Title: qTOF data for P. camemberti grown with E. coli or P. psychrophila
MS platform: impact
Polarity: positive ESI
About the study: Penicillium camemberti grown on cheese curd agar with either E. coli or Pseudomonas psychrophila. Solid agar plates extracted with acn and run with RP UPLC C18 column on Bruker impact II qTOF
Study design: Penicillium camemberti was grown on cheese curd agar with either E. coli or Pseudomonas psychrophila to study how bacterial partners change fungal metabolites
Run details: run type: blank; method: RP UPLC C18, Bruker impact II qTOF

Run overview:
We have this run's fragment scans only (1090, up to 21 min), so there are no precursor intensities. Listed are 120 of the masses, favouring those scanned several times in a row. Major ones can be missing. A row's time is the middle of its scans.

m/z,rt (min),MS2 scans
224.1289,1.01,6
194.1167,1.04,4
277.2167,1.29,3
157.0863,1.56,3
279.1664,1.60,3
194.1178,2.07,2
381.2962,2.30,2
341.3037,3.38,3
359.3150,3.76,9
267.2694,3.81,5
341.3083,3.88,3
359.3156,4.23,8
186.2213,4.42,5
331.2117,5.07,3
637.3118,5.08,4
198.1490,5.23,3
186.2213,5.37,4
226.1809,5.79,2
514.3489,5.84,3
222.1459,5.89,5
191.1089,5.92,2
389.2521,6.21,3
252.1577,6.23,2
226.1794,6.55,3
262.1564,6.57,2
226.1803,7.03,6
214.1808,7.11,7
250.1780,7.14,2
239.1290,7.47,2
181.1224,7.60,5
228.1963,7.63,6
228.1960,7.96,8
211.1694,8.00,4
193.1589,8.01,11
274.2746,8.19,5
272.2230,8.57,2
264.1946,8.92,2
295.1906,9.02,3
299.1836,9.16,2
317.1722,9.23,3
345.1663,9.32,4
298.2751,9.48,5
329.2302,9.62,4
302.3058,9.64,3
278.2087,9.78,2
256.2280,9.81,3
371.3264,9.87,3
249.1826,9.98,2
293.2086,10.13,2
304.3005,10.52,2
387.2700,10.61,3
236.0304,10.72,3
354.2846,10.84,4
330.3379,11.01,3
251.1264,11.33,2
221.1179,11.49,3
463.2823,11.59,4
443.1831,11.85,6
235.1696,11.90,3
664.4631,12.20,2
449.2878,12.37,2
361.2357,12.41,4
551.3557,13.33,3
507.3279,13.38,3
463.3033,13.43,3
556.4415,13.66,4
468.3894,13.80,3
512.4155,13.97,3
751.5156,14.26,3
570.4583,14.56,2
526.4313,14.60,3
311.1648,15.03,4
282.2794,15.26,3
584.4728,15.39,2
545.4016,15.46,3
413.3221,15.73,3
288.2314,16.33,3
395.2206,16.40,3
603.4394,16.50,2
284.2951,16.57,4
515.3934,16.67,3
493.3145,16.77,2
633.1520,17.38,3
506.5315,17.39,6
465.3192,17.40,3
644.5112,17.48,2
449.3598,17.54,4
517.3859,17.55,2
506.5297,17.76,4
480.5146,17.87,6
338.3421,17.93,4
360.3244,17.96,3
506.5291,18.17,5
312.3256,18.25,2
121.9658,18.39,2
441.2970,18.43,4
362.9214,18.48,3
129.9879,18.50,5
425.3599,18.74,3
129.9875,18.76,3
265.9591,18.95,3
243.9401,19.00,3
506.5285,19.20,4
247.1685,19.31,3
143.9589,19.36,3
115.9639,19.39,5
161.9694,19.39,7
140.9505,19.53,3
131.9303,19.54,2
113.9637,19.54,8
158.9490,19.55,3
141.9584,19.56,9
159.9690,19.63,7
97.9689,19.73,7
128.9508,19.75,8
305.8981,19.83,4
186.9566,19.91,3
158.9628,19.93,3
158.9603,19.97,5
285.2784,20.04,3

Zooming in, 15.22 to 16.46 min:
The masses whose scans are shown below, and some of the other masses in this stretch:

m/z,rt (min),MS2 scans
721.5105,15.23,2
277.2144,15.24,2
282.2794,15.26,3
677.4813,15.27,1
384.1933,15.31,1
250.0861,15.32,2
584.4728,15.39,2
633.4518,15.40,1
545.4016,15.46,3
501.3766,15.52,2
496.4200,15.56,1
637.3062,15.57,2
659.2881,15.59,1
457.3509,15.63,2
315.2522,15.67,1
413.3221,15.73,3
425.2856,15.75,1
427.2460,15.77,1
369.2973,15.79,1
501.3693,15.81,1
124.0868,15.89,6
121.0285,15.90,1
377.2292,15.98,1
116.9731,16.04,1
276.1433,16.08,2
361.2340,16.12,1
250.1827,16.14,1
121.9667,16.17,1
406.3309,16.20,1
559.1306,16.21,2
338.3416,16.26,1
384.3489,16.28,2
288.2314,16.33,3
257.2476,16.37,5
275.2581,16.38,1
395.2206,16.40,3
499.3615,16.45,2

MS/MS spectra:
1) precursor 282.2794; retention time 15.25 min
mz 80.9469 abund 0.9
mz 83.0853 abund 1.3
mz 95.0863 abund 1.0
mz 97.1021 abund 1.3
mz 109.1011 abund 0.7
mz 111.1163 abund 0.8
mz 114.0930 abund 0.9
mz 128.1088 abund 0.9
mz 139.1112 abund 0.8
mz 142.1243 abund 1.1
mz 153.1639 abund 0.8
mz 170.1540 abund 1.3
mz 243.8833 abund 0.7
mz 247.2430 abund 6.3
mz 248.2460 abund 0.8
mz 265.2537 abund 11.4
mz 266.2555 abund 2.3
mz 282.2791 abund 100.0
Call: Composition C18H36NO+; not identified further.
Annotated peaks:
  83.0853 = C6H11+
  95.0863 = C7H11+
  97.1021 = C7H13+
  109.1011 = C8H13+
  111.1163 = C8H15+
  139.1112 = C9H15O+
  153.1639 = C11H21+
  170.1540 = C10H20NO+
  247.2430 = C18H31+ (H2O + NH3 lost)
  265.2537 = C18H33O+ (NH3 lost)
  282.2791 = C18H36NO+ precursor

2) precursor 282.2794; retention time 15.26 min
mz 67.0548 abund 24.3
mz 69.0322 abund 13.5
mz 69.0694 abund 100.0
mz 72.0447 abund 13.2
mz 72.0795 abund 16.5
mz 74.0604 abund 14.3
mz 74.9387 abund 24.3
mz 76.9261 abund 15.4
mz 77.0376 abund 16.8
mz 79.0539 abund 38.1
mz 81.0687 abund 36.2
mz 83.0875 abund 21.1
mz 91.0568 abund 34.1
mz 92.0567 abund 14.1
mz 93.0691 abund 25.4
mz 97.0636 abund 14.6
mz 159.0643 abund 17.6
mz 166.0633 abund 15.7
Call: Ion formula probably C18H36NO+.

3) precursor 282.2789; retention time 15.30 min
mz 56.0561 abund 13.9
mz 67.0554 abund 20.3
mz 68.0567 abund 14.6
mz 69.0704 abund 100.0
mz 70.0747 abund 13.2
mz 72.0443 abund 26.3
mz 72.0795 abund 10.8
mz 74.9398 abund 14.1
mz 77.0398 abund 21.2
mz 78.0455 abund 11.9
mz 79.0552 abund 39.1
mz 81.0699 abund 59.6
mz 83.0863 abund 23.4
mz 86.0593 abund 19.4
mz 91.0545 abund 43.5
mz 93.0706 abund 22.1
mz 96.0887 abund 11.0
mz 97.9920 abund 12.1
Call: Ion formula probably C18H36NO+.
Annotated peaks:
  69.0704 = C5H9+
  72.0443 = C3H6NO+
  78.0455 = C6H6+•
  79.0552 = C6H7+
  81.0699 = C6H9+
  83.0863 = C6H11+
  86.0593 = C4H8NO+
  91.0545 = C7H7+
  93.0706 = C7H9+

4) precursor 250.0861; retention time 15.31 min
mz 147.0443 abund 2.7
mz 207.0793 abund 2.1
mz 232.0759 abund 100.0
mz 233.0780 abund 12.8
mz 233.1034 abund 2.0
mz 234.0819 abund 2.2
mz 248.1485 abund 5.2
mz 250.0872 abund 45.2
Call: Ion C16H12NO2+, likely [M+H]+ of C16H11NO2; structure open.
Structure candidates for C16H11NO2 [M+H]+, most likely first:
  0.06 2-Cyano-3,3-diphenylacrylic acid, N#CC(C(=O)O)=C(c1ccccc1)c1ccccc1
  0.03 6-hydroxy-11H-indeno[1,2-c]isoquinolin-5-one, O=c1c2ccccc2c2c(n1O)-c1ccccc1C2
  0.03 1-nitroso-3-phenylnaphthalen-2-ol, O=Nc1c(O)c(-c2ccccc2)cc2ccccc12
  0.88 something else
Annotated peaks:
  232.0759 = C16H10NO+ (H2O lost)
  250.0872 = C16H12NO2+ precursor

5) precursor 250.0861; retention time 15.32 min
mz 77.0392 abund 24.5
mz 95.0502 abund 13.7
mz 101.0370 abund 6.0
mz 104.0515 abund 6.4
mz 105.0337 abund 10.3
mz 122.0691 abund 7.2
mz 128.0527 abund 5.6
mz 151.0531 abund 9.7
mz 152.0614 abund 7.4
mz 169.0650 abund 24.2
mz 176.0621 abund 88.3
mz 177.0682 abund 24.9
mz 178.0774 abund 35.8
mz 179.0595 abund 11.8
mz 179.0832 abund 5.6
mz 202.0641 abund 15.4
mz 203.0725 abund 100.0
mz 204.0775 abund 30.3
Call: Ion C16H12NO2+, likely [M+H]+ of C16H11NO2; structure open. This scan alone may not settle the call.
Structure candidates for C16H11NO2 [M+H]+, most likely first:
  0.06 2-Cyano-3,3-diphenylacrylic acid, N#CC(C(=O)O)=C(c1ccccc1)c1ccccc1
  0.03 6-hydroxy-11H-indeno[1,2-c]isoquinolin-5-one, O=c1c2ccccc2c2c(n1O)-c1ccccc1C2
  0.03 1-nitroso-3-phenylnaphthalen-2-ol, O=Nc1c(O)c(-c2ccccc2)cc2ccccc12
  0.88 something else
Annotated peaks:
  77.0392 = C6H5+
  95.0502 = C6H7O+
  105.0337 = C7H5O+
  169.0650 = C12H9O+ (C4H3NO lost)
  176.0621 = C14H8+•
  178.0774 = C14H10+•
  203.0725 = C15H9N+•

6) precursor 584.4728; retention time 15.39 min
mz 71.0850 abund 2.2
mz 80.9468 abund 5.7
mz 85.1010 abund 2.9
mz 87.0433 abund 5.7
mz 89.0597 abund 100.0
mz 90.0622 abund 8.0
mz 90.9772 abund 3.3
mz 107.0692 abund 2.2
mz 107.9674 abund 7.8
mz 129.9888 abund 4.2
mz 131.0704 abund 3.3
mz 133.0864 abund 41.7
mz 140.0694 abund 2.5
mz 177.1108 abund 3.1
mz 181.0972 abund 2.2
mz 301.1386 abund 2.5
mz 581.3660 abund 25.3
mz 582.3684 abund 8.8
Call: Ion formula probably C30H66NO9+.
Structure candidates for C30H62O9 [M+NH4]+, most likely first:
  0.38 CCCCCCCCCCCCCCOCCOCCOCCOCCOCCOCCOCCOCCO
  0.62 something else
Annotated peaks:
  87.0433 = C4H7O2+
  89.0597 = C4H9O2+
  133.0864 = C6H13O3+

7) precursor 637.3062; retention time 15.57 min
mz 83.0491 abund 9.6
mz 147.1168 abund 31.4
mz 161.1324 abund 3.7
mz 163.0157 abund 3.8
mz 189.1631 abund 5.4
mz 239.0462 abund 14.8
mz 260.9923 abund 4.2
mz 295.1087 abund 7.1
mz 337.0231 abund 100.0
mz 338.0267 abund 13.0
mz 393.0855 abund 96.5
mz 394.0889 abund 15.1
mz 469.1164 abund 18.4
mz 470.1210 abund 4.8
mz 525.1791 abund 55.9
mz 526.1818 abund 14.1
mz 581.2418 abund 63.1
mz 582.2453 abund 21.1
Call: Ion formula probably C33H51O8P2+.
Structure candidates for C33H50O8P2 [M+H]+, most likely first:
  0.38 CC(C)(C)c1ccc(OP2(=O)OCC3(CO2)COP(=O)(Oc2ccc(C(C)(C)C)cc2C(C)(C)C)OC3)c(C(C)(C)C)c1
  0.62 something else
Annotated peaks:
  83.0491 = C5H7O+
  147.1168 = C11H15+
  189.1631 = C14H21+
  239.0462 = C11H12O4P+
  260.9923 = C5H11O8P2+
  295.1087 = C15H20O4P+
  337.0231 = C11H15O8P2+
  393.0855 = C15H23O8P2+
  469.1164 = C21H27O8P2+
  525.1791 = C25H35O8P2+
  581.2418 = C29H43O8P2+ (C4H8 lost)

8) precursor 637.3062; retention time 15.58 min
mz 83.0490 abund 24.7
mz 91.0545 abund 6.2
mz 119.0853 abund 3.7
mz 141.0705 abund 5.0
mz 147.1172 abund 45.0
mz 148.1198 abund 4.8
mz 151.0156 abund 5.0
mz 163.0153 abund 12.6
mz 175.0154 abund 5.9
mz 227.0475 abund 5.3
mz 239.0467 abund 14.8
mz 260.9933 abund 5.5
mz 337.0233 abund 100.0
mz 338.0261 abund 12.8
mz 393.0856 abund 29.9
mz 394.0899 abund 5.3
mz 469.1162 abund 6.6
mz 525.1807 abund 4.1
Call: Ion formula probably C33H51O8P2+. This scan alone may not settle the call.
Structure candidates for C33H50O8P2 [M+H]+, most likely first:
  0.30 CC(C)(C)c1ccc(OP2(=O)OCC3(CO2)COP(=O)(Oc2ccc(C(C)(C)C)cc2C(C)(C)C)OC3)c(C(C)(C)C)c1
  0.70 something else
Annotated peaks:
  83.0490 = C5H7O+
  91.0545 = C7H7+
  141.0705 = C11H9+
  147.1172 = C11H15+
  151.0156 = C4H8O4P+
  163.0153 = C5H8O4P+
  175.0154 = C6H8O4P+
  227.0475 = C10H12O4P+
  239.0467 = C11H12O4P+
  260.9933 = C5H11O8P2+
  337.0233 = C11H15O8P2+
  393.0856 = C15H23O8P2+
  469.1162 = C21H27O8P2+
  525.1807 = C25H35O8P2+

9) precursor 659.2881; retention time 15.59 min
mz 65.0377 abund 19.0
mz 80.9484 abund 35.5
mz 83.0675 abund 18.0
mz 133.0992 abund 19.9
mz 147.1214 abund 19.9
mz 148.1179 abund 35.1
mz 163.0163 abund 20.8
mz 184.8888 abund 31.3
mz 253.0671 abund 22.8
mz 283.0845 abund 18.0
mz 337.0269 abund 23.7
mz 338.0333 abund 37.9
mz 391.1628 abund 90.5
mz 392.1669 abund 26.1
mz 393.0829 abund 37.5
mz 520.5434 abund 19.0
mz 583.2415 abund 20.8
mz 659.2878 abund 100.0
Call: Ion formula probably C33H50NaO8P2+. This ion alone may not settle the call.

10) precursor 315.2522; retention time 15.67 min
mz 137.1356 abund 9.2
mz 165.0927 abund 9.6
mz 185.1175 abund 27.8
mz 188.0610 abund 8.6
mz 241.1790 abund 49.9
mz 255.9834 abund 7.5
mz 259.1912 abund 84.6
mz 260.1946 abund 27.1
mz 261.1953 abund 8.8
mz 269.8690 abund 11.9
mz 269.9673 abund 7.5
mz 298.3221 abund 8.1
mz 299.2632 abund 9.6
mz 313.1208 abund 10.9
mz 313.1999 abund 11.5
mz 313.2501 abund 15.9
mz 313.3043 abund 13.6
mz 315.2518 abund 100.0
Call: Tentatively Dibutyl sebacate, CCCCOC(=O)CCCCCCCCC(=O)OCCCC (C18H34O4, [M+H]+). Class: Fatty Acyls.
Structure candidates for C18H34O4 [M+H]+, most likely first:
  0.57 Dibutyl sebacate, CCCCOC(=O)CCCCCCCCC(=O)OCCCC
  0.43 something else
Annotated peaks:
  185.1175 = C10H17O3+
  241.1790 = C14H25O3+ (C4H10O lost)
  259.1912 = C14H27O4+ (C4H8 lost)
  315.2518 = C18H35O4+ precursor

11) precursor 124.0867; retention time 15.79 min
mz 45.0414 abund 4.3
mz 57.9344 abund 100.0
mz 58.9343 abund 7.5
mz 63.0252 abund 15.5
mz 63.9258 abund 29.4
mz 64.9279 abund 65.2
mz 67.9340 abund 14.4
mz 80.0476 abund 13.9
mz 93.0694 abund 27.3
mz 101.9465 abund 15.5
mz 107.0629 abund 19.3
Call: Ion formula probably C6H10N3+. Much of the strong signal is not assigned to this ion.

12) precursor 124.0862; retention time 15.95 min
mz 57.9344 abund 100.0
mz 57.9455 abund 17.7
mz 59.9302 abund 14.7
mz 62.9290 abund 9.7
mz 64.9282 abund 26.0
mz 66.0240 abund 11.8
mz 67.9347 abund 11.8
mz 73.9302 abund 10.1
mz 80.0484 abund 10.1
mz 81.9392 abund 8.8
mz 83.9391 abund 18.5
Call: Ion formula probably C6H10N3+. This scan alone may not settle the call. Much of the strong signal is not assigned to this ion.

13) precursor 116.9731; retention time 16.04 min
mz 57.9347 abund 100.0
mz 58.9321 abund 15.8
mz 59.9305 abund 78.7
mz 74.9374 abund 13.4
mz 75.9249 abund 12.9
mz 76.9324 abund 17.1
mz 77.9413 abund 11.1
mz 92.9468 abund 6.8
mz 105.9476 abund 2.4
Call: Likely inorganic or metal-containing ion.

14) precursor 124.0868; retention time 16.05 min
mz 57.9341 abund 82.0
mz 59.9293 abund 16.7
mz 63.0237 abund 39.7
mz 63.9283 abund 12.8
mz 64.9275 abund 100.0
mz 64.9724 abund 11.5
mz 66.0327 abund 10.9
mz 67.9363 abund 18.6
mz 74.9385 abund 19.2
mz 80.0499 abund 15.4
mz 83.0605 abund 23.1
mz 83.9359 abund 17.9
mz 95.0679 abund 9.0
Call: Ion formula probably C6H10N3+. Much of the strong signal is not assigned to this ion.

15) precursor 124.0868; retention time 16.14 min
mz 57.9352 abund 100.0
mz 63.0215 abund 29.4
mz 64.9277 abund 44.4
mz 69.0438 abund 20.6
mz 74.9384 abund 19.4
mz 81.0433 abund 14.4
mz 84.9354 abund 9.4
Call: Ion formula probably C6H10N3+. Much of the strong signal is not assigned to this ion.

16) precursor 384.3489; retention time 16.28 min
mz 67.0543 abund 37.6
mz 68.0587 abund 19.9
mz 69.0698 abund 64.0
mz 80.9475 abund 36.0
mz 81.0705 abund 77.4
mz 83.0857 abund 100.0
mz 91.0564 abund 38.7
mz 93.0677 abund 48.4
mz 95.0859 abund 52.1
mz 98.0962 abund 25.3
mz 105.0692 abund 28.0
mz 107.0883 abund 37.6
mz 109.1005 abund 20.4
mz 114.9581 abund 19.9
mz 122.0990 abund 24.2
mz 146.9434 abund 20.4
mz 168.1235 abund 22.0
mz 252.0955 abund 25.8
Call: Ion formula probably C23H46NO3+. Much of the strong signal is not assigned to this ion.

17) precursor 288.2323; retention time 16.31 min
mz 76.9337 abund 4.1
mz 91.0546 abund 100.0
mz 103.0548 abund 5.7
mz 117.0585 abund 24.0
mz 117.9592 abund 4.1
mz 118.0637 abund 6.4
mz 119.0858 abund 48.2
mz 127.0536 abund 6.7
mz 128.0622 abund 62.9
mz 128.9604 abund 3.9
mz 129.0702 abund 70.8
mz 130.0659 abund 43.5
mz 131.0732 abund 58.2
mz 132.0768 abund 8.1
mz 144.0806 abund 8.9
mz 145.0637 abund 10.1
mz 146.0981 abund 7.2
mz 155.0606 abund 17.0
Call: Ion formula probably C19H30NO+.
Annotated peaks:
  91.0546 = C7H7+
  103.0548 = C8H7+
  119.0858 = C9H11+
  127.0536 = C10H7+
  128.0622 = C10H8+•
  129.0702 = C10H9+
  130.0659 = C9H8N+
  131.0732 = C9H9N+•
  144.0806 = C10H10N+

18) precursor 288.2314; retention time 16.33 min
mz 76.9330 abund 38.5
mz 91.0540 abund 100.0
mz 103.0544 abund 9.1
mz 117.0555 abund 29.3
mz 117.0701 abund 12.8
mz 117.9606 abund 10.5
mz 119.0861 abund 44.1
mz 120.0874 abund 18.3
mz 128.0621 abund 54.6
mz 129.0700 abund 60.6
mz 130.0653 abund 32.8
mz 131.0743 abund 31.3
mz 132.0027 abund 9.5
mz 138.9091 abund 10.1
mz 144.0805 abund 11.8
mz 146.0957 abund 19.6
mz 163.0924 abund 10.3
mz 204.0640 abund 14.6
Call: Ion formula probably C19H30NO+.
Annotated peaks:
  91.0540 = C7H7+
  103.0544 = C8H7+
  117.0701 = C9H9+
  119.0861 = C9H11+
  128.0621 = C10H8+•
  129.0700 = C10H9+
  130.0653 = C9H8N+
  144.0805 = C10H10N+
  146.0957 = C10H12N+

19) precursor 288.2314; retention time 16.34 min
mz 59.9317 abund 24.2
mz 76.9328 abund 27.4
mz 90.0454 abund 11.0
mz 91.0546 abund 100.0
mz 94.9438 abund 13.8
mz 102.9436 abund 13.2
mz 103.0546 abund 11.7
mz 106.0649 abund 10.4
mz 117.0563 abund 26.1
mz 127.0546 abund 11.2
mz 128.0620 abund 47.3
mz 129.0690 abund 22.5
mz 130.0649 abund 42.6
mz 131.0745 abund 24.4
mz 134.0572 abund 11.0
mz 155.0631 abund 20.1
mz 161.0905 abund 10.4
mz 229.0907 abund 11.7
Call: Ion formula probably C19H30NO+.
Annotated peaks:
  91.0546 = C7H7+
  103.0546 = C8H7+
  106.0649 = C7H8N+
  127.0546 = C10H7+
  128.0620 = C10H8+•
  130.0649 = C9H8N+

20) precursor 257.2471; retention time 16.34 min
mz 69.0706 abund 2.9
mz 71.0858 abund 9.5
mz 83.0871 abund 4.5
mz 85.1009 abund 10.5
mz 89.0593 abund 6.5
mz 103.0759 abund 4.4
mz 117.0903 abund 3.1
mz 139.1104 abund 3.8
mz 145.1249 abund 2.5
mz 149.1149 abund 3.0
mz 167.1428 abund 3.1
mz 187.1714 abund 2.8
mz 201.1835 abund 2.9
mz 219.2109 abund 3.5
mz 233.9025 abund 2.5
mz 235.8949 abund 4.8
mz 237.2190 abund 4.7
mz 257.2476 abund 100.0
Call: Composition C16H33O2+; not identified further.

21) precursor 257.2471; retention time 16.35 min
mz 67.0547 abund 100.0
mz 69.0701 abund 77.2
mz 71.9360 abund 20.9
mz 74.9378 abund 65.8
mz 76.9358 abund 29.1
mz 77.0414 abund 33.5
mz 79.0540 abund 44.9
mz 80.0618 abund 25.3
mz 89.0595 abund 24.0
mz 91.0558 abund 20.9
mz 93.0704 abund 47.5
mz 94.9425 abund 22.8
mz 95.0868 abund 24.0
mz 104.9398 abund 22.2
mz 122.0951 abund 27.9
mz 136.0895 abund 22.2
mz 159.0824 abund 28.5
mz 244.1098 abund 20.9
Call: Ion formula probably C16H33O2+. Much of the strong signal is not assigned to this ion.

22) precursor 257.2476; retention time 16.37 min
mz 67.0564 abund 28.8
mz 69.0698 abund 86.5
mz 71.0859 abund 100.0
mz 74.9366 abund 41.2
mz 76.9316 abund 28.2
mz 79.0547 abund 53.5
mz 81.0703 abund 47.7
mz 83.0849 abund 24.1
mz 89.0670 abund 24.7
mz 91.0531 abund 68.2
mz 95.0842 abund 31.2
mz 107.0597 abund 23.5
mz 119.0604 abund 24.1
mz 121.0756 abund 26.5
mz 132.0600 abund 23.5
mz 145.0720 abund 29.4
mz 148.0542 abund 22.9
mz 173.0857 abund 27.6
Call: Ion formula probably C16H33O2+. Much of the strong signal is not assigned to this ion.

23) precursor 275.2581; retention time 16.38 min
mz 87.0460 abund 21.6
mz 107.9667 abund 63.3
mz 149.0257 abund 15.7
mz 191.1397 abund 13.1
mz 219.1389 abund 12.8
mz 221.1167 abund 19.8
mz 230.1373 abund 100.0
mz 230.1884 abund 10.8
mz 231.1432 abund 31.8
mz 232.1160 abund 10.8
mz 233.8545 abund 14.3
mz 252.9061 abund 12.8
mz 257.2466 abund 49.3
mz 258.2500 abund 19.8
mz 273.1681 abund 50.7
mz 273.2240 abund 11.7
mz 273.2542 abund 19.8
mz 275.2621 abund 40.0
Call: Ion formula probably C16H35O3+. This ion alone may not settle the call. Much of the strong signal is not assigned to this ion.

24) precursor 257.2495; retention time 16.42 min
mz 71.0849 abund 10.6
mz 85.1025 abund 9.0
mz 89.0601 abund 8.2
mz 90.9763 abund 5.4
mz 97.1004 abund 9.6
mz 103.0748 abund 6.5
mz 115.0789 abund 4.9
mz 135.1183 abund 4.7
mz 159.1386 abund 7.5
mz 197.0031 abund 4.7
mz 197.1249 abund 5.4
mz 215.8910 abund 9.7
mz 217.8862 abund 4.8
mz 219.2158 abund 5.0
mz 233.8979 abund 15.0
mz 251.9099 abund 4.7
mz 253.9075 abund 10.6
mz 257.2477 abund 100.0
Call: Ion formula probably C16H33O2+. This scan alone may not settle the call.

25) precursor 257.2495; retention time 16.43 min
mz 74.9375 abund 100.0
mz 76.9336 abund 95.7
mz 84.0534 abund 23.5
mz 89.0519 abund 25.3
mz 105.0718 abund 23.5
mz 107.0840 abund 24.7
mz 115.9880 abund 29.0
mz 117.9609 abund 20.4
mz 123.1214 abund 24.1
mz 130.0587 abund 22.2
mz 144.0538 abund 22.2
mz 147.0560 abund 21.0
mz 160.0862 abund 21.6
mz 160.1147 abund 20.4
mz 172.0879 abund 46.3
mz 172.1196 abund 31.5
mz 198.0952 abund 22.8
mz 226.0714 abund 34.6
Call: Ion formula probably C16H33O2+. This scan alone may not settle the call. Much of the strong signal is not assigned to this ion.

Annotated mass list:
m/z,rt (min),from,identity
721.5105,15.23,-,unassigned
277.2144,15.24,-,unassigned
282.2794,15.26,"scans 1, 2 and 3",C18H36NO+
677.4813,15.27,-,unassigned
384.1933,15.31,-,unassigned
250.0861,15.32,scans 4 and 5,probably C16H11NO2 [M+H]+
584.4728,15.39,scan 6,tentatively C30H66NO9+
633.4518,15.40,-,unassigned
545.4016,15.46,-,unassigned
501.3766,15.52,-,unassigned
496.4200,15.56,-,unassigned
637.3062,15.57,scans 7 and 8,tentatively C33H51O8P2+
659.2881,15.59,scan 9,tentatively C33H50NaO8P2+
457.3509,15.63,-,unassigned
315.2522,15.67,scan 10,"tentatively Dibutyl sebacate, C18H34O4 [M+H]+, usually a lab contaminant"
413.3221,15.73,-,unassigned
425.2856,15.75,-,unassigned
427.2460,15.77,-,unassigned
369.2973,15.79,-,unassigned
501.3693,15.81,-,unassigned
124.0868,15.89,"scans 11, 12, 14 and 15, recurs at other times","tentatively C6H10N3+ (the spectrum may be mixed) (perhaps background, or a peak's tail)"
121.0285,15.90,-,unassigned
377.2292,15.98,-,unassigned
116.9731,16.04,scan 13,probably an inorganic or metal-containing ion
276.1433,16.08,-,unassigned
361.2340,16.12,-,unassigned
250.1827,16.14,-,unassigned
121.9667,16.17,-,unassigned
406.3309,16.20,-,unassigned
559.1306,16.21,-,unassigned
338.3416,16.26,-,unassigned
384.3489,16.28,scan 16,tentatively C23H46NO3+ (the spectrum may be mixed)
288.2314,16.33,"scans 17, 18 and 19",tentatively C19H30NO+
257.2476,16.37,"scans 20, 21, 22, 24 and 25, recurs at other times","probably C16H33O2+ (perhaps background, or a peak's tail)"
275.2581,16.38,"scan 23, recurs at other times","tentatively C16H35O3+ (the spectrum may be mixed) (perhaps background, or a peak's tail)"
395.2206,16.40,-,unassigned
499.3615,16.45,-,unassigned